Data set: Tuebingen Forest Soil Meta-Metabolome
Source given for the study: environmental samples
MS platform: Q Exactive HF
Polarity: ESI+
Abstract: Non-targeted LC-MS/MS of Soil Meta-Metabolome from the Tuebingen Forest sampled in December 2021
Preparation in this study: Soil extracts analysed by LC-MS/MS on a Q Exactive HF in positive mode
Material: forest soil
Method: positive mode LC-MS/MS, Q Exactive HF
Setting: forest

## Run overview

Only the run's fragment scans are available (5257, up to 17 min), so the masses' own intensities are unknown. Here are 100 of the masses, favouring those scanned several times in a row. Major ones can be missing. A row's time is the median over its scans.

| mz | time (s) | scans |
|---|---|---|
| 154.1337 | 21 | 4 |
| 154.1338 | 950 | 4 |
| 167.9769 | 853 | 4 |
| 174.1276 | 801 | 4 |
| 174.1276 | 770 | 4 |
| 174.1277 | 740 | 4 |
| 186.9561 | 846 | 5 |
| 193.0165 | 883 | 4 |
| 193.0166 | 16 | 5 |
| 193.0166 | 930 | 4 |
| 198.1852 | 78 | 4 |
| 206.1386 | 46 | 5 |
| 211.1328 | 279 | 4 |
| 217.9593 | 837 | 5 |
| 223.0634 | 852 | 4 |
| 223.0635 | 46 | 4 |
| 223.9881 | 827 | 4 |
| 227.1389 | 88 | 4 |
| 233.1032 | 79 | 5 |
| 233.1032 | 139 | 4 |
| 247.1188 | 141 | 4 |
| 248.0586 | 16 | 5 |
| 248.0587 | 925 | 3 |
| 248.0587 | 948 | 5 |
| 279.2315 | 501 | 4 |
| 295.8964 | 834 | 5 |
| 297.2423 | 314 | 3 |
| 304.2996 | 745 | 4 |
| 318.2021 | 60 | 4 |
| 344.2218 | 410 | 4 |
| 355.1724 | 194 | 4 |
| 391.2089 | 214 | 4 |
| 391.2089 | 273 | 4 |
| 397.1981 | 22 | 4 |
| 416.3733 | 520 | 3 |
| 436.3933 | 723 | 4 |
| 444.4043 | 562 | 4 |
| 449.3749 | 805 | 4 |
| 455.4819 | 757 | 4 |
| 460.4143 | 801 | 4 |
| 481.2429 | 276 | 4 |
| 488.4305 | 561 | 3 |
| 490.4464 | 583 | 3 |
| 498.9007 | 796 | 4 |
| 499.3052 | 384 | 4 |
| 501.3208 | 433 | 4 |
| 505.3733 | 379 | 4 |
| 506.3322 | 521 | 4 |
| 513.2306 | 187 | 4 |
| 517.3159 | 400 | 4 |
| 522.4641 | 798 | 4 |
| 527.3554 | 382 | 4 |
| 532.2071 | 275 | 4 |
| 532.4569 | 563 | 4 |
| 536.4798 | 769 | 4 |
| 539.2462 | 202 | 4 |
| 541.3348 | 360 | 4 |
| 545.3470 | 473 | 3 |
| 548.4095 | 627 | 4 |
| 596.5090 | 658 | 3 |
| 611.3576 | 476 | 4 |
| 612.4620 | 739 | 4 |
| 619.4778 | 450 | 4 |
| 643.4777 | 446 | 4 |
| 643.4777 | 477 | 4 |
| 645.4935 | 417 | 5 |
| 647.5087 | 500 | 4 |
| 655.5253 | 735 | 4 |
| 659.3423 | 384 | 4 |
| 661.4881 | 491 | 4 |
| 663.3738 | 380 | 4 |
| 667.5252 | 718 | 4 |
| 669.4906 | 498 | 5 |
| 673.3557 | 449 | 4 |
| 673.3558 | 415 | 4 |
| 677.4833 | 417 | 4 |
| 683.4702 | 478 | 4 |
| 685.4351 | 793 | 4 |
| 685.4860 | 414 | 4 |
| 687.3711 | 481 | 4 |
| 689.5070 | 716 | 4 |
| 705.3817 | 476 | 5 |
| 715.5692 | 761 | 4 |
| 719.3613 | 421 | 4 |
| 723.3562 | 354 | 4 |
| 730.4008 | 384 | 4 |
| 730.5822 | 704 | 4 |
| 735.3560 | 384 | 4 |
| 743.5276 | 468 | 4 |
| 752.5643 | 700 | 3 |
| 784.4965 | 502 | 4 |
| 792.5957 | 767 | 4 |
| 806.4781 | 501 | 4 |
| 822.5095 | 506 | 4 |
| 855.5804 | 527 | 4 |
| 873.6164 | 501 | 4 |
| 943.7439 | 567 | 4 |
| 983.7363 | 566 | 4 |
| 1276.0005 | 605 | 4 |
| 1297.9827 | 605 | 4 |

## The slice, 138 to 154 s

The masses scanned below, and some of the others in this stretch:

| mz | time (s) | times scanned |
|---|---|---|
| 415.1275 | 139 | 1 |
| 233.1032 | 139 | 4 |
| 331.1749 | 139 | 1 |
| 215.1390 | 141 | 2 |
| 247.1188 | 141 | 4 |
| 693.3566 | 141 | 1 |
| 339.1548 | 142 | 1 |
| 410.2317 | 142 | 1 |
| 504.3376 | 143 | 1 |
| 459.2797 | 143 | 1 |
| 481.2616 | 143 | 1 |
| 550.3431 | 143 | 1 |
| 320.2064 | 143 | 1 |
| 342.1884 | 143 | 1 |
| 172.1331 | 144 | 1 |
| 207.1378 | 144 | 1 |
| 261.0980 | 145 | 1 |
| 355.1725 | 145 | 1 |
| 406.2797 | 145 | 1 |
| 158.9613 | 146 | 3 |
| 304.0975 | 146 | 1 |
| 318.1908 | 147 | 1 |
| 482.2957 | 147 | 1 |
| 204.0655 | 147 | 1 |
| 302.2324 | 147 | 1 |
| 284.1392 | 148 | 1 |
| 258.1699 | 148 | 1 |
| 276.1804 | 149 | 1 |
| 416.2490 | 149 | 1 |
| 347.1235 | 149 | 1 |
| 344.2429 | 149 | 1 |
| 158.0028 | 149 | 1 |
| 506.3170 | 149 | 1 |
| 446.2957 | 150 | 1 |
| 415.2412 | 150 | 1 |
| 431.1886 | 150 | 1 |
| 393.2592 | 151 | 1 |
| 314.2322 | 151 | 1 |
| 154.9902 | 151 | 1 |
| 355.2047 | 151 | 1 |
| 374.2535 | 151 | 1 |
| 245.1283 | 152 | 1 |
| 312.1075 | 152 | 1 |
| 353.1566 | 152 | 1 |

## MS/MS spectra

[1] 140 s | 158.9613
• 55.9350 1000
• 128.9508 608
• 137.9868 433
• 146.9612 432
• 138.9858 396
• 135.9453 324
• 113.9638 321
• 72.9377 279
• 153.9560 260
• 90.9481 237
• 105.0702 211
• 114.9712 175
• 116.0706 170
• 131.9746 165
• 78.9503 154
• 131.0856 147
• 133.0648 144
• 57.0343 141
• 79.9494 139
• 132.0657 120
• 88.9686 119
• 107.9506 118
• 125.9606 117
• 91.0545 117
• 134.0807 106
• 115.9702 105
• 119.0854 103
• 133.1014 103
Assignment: Reads as salt cluster ion. Confidence 0.80.

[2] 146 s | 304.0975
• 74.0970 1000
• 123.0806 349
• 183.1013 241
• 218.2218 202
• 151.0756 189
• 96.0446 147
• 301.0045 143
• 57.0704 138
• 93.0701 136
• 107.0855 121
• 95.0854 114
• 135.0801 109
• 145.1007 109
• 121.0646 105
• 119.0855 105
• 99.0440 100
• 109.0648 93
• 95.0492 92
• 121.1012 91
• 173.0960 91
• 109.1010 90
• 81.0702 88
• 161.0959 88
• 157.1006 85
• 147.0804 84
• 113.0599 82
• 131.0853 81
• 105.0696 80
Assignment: By mass alone: 151.0756 C9H11O2+, 135.0801 C9H11O+, 123.0806 C8H11O+, 121.0646 C8H9O+, 119.0855 C9H11+, 113.0599 C6H9O2+, 109.1010 C8H13+, 109.0648 C7H9O+, 107.0855 C8H11+, 105.0696 C8H9+, 99.0440 C5H7O2+, 96.0446 C5H6NO+, 95.0854 C7H11+, 95.0492 C6H7O+, 93.0701 C7H9+, 81.0702 C6H9+, 74.0970 C4H12N+, 57.0704 C4H9+. Candidate ion formulas, none certain: C16H15FNO4+, score 0.10.

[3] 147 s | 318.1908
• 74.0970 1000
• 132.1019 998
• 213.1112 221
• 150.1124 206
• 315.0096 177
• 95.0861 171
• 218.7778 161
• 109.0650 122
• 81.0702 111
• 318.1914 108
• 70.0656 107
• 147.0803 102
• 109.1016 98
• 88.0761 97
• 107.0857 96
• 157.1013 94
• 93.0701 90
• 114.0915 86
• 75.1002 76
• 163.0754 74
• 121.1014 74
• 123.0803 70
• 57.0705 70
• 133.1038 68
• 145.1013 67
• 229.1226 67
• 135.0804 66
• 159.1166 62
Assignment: Tentative composition C15H28NO6+. Confidence 0.58.
Fragment ions:
  318.1914 C15H28NO6+ precursor
  229.1226 C15H17O2+
  163.0754 C10H11O2+
  157.1013 C12H13+
  150.1124 C6H16NO3+
  147.0803 C10H11O+
  135.0804 C9H11O+
  132.1019 C6H14NO2+
  123.0803 C8H11O+
  114.0915 C6H12NO+
  109.1016 C8H13+
  109.0650 C7H9O+
  107.0857 C8H11+
  95.0861 C7H11+
  93.0701 C7H9+
  88.0761 C4H10NO+
  81.0702 C6H9+
  74.0970 C4H12N+
  70.0656 C4H8N+
  57.0705 C4H9+

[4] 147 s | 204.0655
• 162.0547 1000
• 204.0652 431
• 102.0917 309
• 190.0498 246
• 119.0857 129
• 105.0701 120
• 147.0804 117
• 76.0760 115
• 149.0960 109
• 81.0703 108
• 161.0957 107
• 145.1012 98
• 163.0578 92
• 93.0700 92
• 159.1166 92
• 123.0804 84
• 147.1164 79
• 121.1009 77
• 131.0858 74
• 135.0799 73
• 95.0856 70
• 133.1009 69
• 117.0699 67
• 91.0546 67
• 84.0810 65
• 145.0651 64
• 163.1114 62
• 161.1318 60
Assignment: C11H10NO3+; most likely C11H9NO3 as [M+H]+. No structure assigned. Confidence 0.96.
Fragment ions:
  204.0652 C11H10NO3+ precursor
  190.0498 C10H8NO3+ (loss of CH2)
  162.0547 C9H8NO2+ (loss of C2H2O)
  145.0651 C10H9O+ (loss of CHNO2)
  117.0699 C9H9+ (loss of C2HNO3)
  105.0701 C8H9+ (loss of C3HNO3)
  91.0546 C7H7+

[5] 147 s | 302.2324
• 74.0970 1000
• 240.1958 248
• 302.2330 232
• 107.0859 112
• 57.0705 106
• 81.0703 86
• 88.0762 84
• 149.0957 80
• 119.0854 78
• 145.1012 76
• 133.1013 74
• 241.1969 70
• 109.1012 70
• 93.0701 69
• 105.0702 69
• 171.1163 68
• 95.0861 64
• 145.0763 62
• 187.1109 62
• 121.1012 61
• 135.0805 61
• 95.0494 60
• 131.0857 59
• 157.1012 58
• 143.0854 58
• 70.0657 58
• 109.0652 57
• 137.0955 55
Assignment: Tentative composition C16H32NO4+. Confidence 0.63.
Fragment ions:
  302.2330 C16H32NO4+ precursor
  240.1958 C14H26NO2+ (loss of C2H6O2)
  171.1163 C13H15+
  157.1012 C12H13+
  149.0957 C10H13O+
  143.0854 C11H11+
  137.0955 C9H13O+
  135.0805 C9H11O+
  119.0854 C9H11+
  109.1012 C8H13+
  109.0652 C7H9O+
  107.0859 C8H11+
  105.0702 C8H9+
  95.0861 C7H11+
  95.0494 C6H7O+
  93.0701 C7H9+
  88.0762 C4H10NO+
  81.0703 C6H9+
  74.0970 C4H12N+
  70.0657 C4H8N+
  57.0705 C4H9+

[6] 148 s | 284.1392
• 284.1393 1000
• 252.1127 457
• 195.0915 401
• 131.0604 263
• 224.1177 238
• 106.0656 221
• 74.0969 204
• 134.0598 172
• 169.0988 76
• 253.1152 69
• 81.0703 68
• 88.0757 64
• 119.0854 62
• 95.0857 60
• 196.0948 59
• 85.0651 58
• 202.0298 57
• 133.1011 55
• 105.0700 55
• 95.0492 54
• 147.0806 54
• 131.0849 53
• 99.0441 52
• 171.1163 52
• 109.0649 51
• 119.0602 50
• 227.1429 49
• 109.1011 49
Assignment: Tentative composition C16H18N3O2+. Confidence 0.60.
Fragment ions:
  284.1393 C16H18N3O2+ precursor
  252.1127 C15H14N3O+ (loss of CH4O)
  227.1429 C14H17N3+•
  224.1177 C14H14N3+ (loss of C2H4O2)
  195.0915 C13H11N2+ (loss of C3H7NO2)
  171.1163 C13H15+
  147.0806 C10H11O+
  134.0598 C8H8NO+
  131.0604 C8H7N2+
  119.0854 C9H11+
  119.0602 C7H7N2+
  109.1011 C8H13+
  109.0649 C7H9O+
  106.0656 C7H8N+
  105.0700 C8H9+
  99.0441 C5H7O2+
  95.0857 C7H11+
  95.0492 C6H7O+
  88.0757 C4H10NO+
  85.0651 C5H9O+
  81.0703 C6H9+
  74.0969 C4H12N+

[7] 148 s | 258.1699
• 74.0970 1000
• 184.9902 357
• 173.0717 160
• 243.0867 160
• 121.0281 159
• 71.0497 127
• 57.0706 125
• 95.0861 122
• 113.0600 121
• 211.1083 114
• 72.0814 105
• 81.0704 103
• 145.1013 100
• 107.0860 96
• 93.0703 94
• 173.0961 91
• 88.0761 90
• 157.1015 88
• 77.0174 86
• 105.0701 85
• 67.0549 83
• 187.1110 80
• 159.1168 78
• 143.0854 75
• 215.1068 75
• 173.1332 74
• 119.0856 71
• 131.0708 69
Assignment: Tentative composition C13H24NO4+. Confidence 0.67.
Fragment ions:
  187.1110 C13H15O+
  173.0961 C12H13O+
  157.1015 C12H13+
  143.0854 C11H11+
  131.0708 C6H11O3+
  121.0281 C7H5O2+
  119.0856 C9H11+
  113.0600 C6H9O2+
  107.0860 C8H11+
  105.0701 C8H9+
  95.0861 C7H11+
  93.0703 C7H9+
  88.0761 C4H10NO+
  81.0704 C6H9+
  74.0970 C4H12N+
  72.0814 C4H10N+
  71.0497 C4H7O+
  67.0549 C5H7+
  57.0706 C4H9+

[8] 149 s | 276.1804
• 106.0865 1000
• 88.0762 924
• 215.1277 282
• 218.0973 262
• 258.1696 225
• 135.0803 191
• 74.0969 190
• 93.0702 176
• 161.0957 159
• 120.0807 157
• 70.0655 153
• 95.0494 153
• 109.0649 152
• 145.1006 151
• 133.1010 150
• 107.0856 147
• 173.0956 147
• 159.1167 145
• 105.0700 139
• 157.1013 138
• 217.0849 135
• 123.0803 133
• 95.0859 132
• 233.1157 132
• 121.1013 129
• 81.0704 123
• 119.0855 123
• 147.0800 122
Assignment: C13H26NO5+; most likely C13H25NO5 as [M+H]+. No structure assigned. Confidence 0.84.
Candidates for C13H25NO5 [M+H]+, with the chance of each:
  O=C(O)CCCCCCCC(=O)OCCNCCO (in silico): 0.12
  O=C(O)CCCCCCCC(=O)N(CCO)CCO (in silico): 0.09
  something else: 0.79
Fragment ions:
  258.1696 C13H24NO4+ (loss of H2O)
  215.1277 C11H19O4+ (loss of C2H7NO)
  173.0956 C12H13O+
  161.0957 C11H13O+
  157.1013 C12H13+
  147.0800 C10H11O+
  135.0803 C9H11O+
  123.0803 C8H11O+
  120.0807 C8H10N+
  119.0855 C9H11+
  109.0649 C7H9O+
  107.0856 C8H11+
  106.0865 C4H12NO2+
  105.0700 C8H9+
  95.0859 C7H11+
  95.0494 C6H7O+
  93.0702 C7H9+
  88.0762 C4H10NO+
  81.0704 C6H9+
  74.0969 C4H12N+
  70.0655 C4H8N+

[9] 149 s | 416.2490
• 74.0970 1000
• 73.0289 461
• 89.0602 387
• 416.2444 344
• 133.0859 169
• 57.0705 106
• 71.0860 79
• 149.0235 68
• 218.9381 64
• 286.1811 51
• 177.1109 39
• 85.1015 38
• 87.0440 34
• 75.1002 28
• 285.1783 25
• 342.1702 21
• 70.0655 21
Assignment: Tentative composition C17H38NO10+. Confidence 0.52.
Fragment ions:
  416.2444 C17H38NO10+ precursor
  149.0235 C8H5O3+
  89.0602 C4H9O2+
  73.0289 C3H5O2+
  71.0860 C5H11+
  57.0705 C4H9+

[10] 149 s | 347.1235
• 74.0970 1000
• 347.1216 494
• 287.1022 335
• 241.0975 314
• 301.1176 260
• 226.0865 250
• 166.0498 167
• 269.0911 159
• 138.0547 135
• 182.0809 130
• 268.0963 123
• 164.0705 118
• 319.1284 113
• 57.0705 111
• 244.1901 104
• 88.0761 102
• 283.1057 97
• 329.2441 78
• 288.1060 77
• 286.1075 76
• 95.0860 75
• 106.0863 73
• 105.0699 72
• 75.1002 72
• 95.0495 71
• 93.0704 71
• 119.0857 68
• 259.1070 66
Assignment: Tentative composition C17H19N2O6+. Confidence 0.81.
Fragment ions:
  347.1216 C17H19N2O6+ precursor
  319.1284 C16H19N2O5+ (loss of CO)
  301.1176 C16H17N2O4+ (loss of CH2O2)
  287.1022 C15H15N2O4+ (loss of C2H4O2)
  286.1075 C16H16NO4+ (loss of CH3NO2)
  268.0963 C16H14NO3+ (loss of CH5NO3)
  259.1070 C14H15N2O3+ (loss of C3H4O3)
  241.0975 C14H13N2O2+
  226.0865 C14H12NO2+
  182.0809 C9H12NO3+
  166.0498 C8H8NO3+
  164.0705 C9H10NO2+
  138.0547 C7H8NO2+
  119.0857 C9H11+
  106.0863 C4H12NO2+
  105.0699 C8H9+
  95.0860 C7H11+
  95.0495 C6H7O+
  93.0704 C7H9+
  88.0761 C4H10NO+
  74.0970 C4H12N+
  57.0705 C4H9+

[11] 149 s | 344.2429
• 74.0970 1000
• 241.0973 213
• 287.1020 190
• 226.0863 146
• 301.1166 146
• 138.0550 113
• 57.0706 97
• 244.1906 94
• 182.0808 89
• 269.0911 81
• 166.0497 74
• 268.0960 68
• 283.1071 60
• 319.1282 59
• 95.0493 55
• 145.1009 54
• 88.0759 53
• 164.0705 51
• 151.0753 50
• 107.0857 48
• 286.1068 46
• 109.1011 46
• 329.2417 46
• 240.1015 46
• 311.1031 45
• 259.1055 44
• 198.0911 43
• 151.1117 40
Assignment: Tentative composition C18H34NO5+. Confidence 0.88.
Fragment ions:
  244.1906 C13H26NO3+
  182.0808 C9H12NO3+
  166.0497 C8H8NO3+
  164.0705 C9H10NO2+
  151.0753 C9H11O2+
  138.0550 C7H8NO2+
  109.1011 C8H13+
  107.0857 C8H11+
  95.0493 C6H7O+
  88.0759 C4H10NO+
  74.0970 C4H12N+
  57.0706 C4H9+

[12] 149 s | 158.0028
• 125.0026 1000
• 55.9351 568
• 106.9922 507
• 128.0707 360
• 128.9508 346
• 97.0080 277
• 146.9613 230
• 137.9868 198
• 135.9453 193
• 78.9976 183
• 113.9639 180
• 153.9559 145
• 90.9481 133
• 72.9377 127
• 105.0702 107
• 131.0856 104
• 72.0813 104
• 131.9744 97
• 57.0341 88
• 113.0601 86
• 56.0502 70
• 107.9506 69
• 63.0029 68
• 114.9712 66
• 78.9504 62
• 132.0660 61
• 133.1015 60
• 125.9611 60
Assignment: No confident match or formula.

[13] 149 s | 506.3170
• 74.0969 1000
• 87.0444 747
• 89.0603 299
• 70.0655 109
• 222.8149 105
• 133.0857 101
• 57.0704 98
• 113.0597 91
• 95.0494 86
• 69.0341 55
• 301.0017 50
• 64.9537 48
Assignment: By mass alone: 113.0597 C6H9O2+, 95.0494 C6H7O+, 87.0444 C4H7O2+, 74.0969 C4H12N+, 70.0655 C4H8N+, 57.0704 C4H9+.

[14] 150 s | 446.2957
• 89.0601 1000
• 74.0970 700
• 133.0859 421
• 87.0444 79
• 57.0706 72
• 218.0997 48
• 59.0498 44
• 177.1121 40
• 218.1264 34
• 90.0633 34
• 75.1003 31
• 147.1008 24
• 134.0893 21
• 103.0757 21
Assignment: The ion is C19H44NO10+. Confidence 0.99. Likely class: Organooxygen compounds.
Fragment ions:
  89.0601 C4H9O2+
  87.0444 C4H7O2+
  59.0498 C3H7O+
  57.0706 C4H9+

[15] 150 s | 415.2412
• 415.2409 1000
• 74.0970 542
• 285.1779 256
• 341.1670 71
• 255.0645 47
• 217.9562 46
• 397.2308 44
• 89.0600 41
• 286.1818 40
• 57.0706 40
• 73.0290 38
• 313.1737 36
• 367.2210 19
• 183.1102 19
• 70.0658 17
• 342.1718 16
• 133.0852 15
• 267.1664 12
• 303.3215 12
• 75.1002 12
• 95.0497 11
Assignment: C18H36N2NaO7+; most likely C18H36N2O7 as [M+Na]+. No structure assigned. This ion alone may not settle the call. Confidence 0.90.
Fragment ions:
  415.2409 C18H36N2NaO7+ precursor
  397.2308 C18H34N2NaO6+ (loss of H2O)
  313.1737 C13H26N2NaO5+
  285.1779 C12H26N2NaO4+
  89.0600 C4H9O2+
  74.0970 C4H12N+
  73.0290 C3H5O2+
  57.0706 C4H9+

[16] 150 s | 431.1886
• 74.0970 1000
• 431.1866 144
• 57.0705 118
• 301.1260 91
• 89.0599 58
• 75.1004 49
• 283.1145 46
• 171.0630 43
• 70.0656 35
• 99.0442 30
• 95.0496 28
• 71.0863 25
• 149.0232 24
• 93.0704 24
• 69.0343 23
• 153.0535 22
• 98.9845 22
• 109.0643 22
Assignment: By mass alone: 89.0599 C4H9O2+, 74.0970 C4H12N+.

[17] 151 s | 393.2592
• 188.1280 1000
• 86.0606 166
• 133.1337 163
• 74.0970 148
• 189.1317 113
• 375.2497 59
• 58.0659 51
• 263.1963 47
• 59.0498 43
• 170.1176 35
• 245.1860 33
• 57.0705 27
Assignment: Comes out with scan 15, and together they fit one molecule, C18H36N2O7, as [M+Na]+ there and [M+H]+ here. So this ion is probably C18H37N2O7+.
Candidates for C18H36N2O7 [M+H]+, with the chance of each:
  CC(C)(CO)C(O)C(=O)NCCCOCCCNC(=O)C(O)C(C)(C)CO (in silico): 0.14
  CC(C)(COCC(C)(C)C(O)C(=O)NCCCO)C(O)C(=O)NCCCO: 0.04
  something else: 0.82
Fragment ions:
  375.2497 C18H35N2O6+ (loss of H2O)
  263.1963 C12H27N2O4+
  188.1280 C9H18NO3+
  133.1337 C6H17N2O+
  86.0606 C4H8NO+
  74.0970 C4H12N+
  59.0498 C3H7O+
  58.0659 C3H8N+

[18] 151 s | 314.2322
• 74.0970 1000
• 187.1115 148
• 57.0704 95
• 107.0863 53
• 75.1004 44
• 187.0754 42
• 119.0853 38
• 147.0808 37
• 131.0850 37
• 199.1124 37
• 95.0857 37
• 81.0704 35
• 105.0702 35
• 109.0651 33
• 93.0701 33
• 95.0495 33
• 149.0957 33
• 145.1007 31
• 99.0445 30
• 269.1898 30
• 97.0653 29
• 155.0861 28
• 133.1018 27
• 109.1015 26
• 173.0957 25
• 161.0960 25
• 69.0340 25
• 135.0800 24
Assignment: The ion is C17H32NO4+. Confidence 0.94.
Fragment ions:
  107.0863 C8H11+
  57.0704 C4H9+

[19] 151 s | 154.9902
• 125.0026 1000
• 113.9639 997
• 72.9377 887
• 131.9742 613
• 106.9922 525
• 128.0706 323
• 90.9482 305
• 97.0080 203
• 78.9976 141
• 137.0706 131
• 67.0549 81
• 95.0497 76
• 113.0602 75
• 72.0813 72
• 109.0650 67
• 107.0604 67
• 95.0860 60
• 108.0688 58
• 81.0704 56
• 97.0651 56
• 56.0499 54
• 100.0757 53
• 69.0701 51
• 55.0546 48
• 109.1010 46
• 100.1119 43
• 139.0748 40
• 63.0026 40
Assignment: Likely iron adduct ion: FeC4H7N2O+. Confidence 0.90.

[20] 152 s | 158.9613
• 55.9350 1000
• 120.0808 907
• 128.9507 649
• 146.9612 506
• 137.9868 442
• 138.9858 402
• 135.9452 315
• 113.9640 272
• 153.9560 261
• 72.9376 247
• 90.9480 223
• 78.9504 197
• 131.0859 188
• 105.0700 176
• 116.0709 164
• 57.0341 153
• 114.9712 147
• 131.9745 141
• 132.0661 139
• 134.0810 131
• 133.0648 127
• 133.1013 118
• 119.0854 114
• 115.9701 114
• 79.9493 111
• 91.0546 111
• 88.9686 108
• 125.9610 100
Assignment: Reads as salt cluster ion. This scan alone may not settle the call. Confidence 0.78.

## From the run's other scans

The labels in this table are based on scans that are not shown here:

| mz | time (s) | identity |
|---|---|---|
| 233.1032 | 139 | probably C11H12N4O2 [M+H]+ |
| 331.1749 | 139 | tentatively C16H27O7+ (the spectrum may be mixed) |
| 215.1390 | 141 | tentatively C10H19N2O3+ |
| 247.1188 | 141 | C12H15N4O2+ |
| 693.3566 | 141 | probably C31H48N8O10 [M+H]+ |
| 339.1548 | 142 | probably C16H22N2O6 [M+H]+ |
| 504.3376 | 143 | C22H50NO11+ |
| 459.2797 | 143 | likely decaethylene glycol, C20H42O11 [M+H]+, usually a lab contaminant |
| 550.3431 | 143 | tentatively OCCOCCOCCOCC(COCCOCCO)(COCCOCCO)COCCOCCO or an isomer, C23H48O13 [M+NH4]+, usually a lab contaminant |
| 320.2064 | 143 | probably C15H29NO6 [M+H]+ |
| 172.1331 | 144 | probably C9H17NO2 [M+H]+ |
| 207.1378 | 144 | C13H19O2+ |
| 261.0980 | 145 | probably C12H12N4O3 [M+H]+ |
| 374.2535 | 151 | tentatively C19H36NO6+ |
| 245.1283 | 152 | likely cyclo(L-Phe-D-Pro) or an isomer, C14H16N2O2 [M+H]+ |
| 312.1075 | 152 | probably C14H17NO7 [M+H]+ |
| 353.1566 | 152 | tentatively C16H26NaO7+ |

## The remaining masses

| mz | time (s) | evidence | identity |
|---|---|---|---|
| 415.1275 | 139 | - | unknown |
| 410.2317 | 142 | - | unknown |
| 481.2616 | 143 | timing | probably [M+Na]+ of the molecule that gives 459.2797 (likely decaethylene glycol), usually a lab contaminant |
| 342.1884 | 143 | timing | probably [M+Na]+ of the molecule that gives 320.2064 (C15H29NO6) |
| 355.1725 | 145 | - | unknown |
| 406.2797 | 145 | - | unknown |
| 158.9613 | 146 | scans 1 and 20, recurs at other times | probably a salt cluster ion (perhaps background, or a peak's tail) |
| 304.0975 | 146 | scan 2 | unknown |
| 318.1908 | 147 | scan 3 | tentatively C15H28NO6+ |
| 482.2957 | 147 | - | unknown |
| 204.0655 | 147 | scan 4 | probably C11H9NO3 [M+H]+ |
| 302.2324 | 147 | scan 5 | tentatively C16H32NO4+ |
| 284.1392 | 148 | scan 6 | tentatively C16H18N3O2+ |
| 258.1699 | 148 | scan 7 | tentatively C13H24NO4+ |
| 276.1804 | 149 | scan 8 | probably C13H25NO5 [M+H]+ |
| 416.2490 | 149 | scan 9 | tentatively C17H38NO10+ |
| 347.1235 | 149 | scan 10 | tentatively C17H19N2O6+ |
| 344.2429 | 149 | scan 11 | tentatively C18H34NO5+ |
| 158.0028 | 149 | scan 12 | unknown |
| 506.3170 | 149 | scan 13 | unknown |
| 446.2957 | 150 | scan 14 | C19H44NO10+ |
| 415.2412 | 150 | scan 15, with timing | probably [M+Na]+ of the molecule that gives 393.2592 (C18H36N2O7) |
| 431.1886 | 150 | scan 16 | unknown |
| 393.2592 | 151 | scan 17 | probably C18H36N2O7 [M+H]+ |
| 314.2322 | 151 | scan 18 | C17H32NO4+ |
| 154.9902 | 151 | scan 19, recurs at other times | probably an iron adduct ion (perhaps background, or a peak's tail) |
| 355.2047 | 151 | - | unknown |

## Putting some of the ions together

- At 143 s, 2 masses probably come from one molecule, likely decaethylene glycol (C20H42O11), usually a lab contaminant: 459.2797 [M+H]+ and 481.2616 [M+Na]+.
- At 143 s, 2 masses probably come from one molecule, C15H29NO6: 320.2064 [M+H]+ and 342.1884 [M+Na]+.
- At 151 s, 2 masses probably come from one molecule, C18H36N2O7: 393.2592 [M+H]+ and 415.2412 [M+Na]+.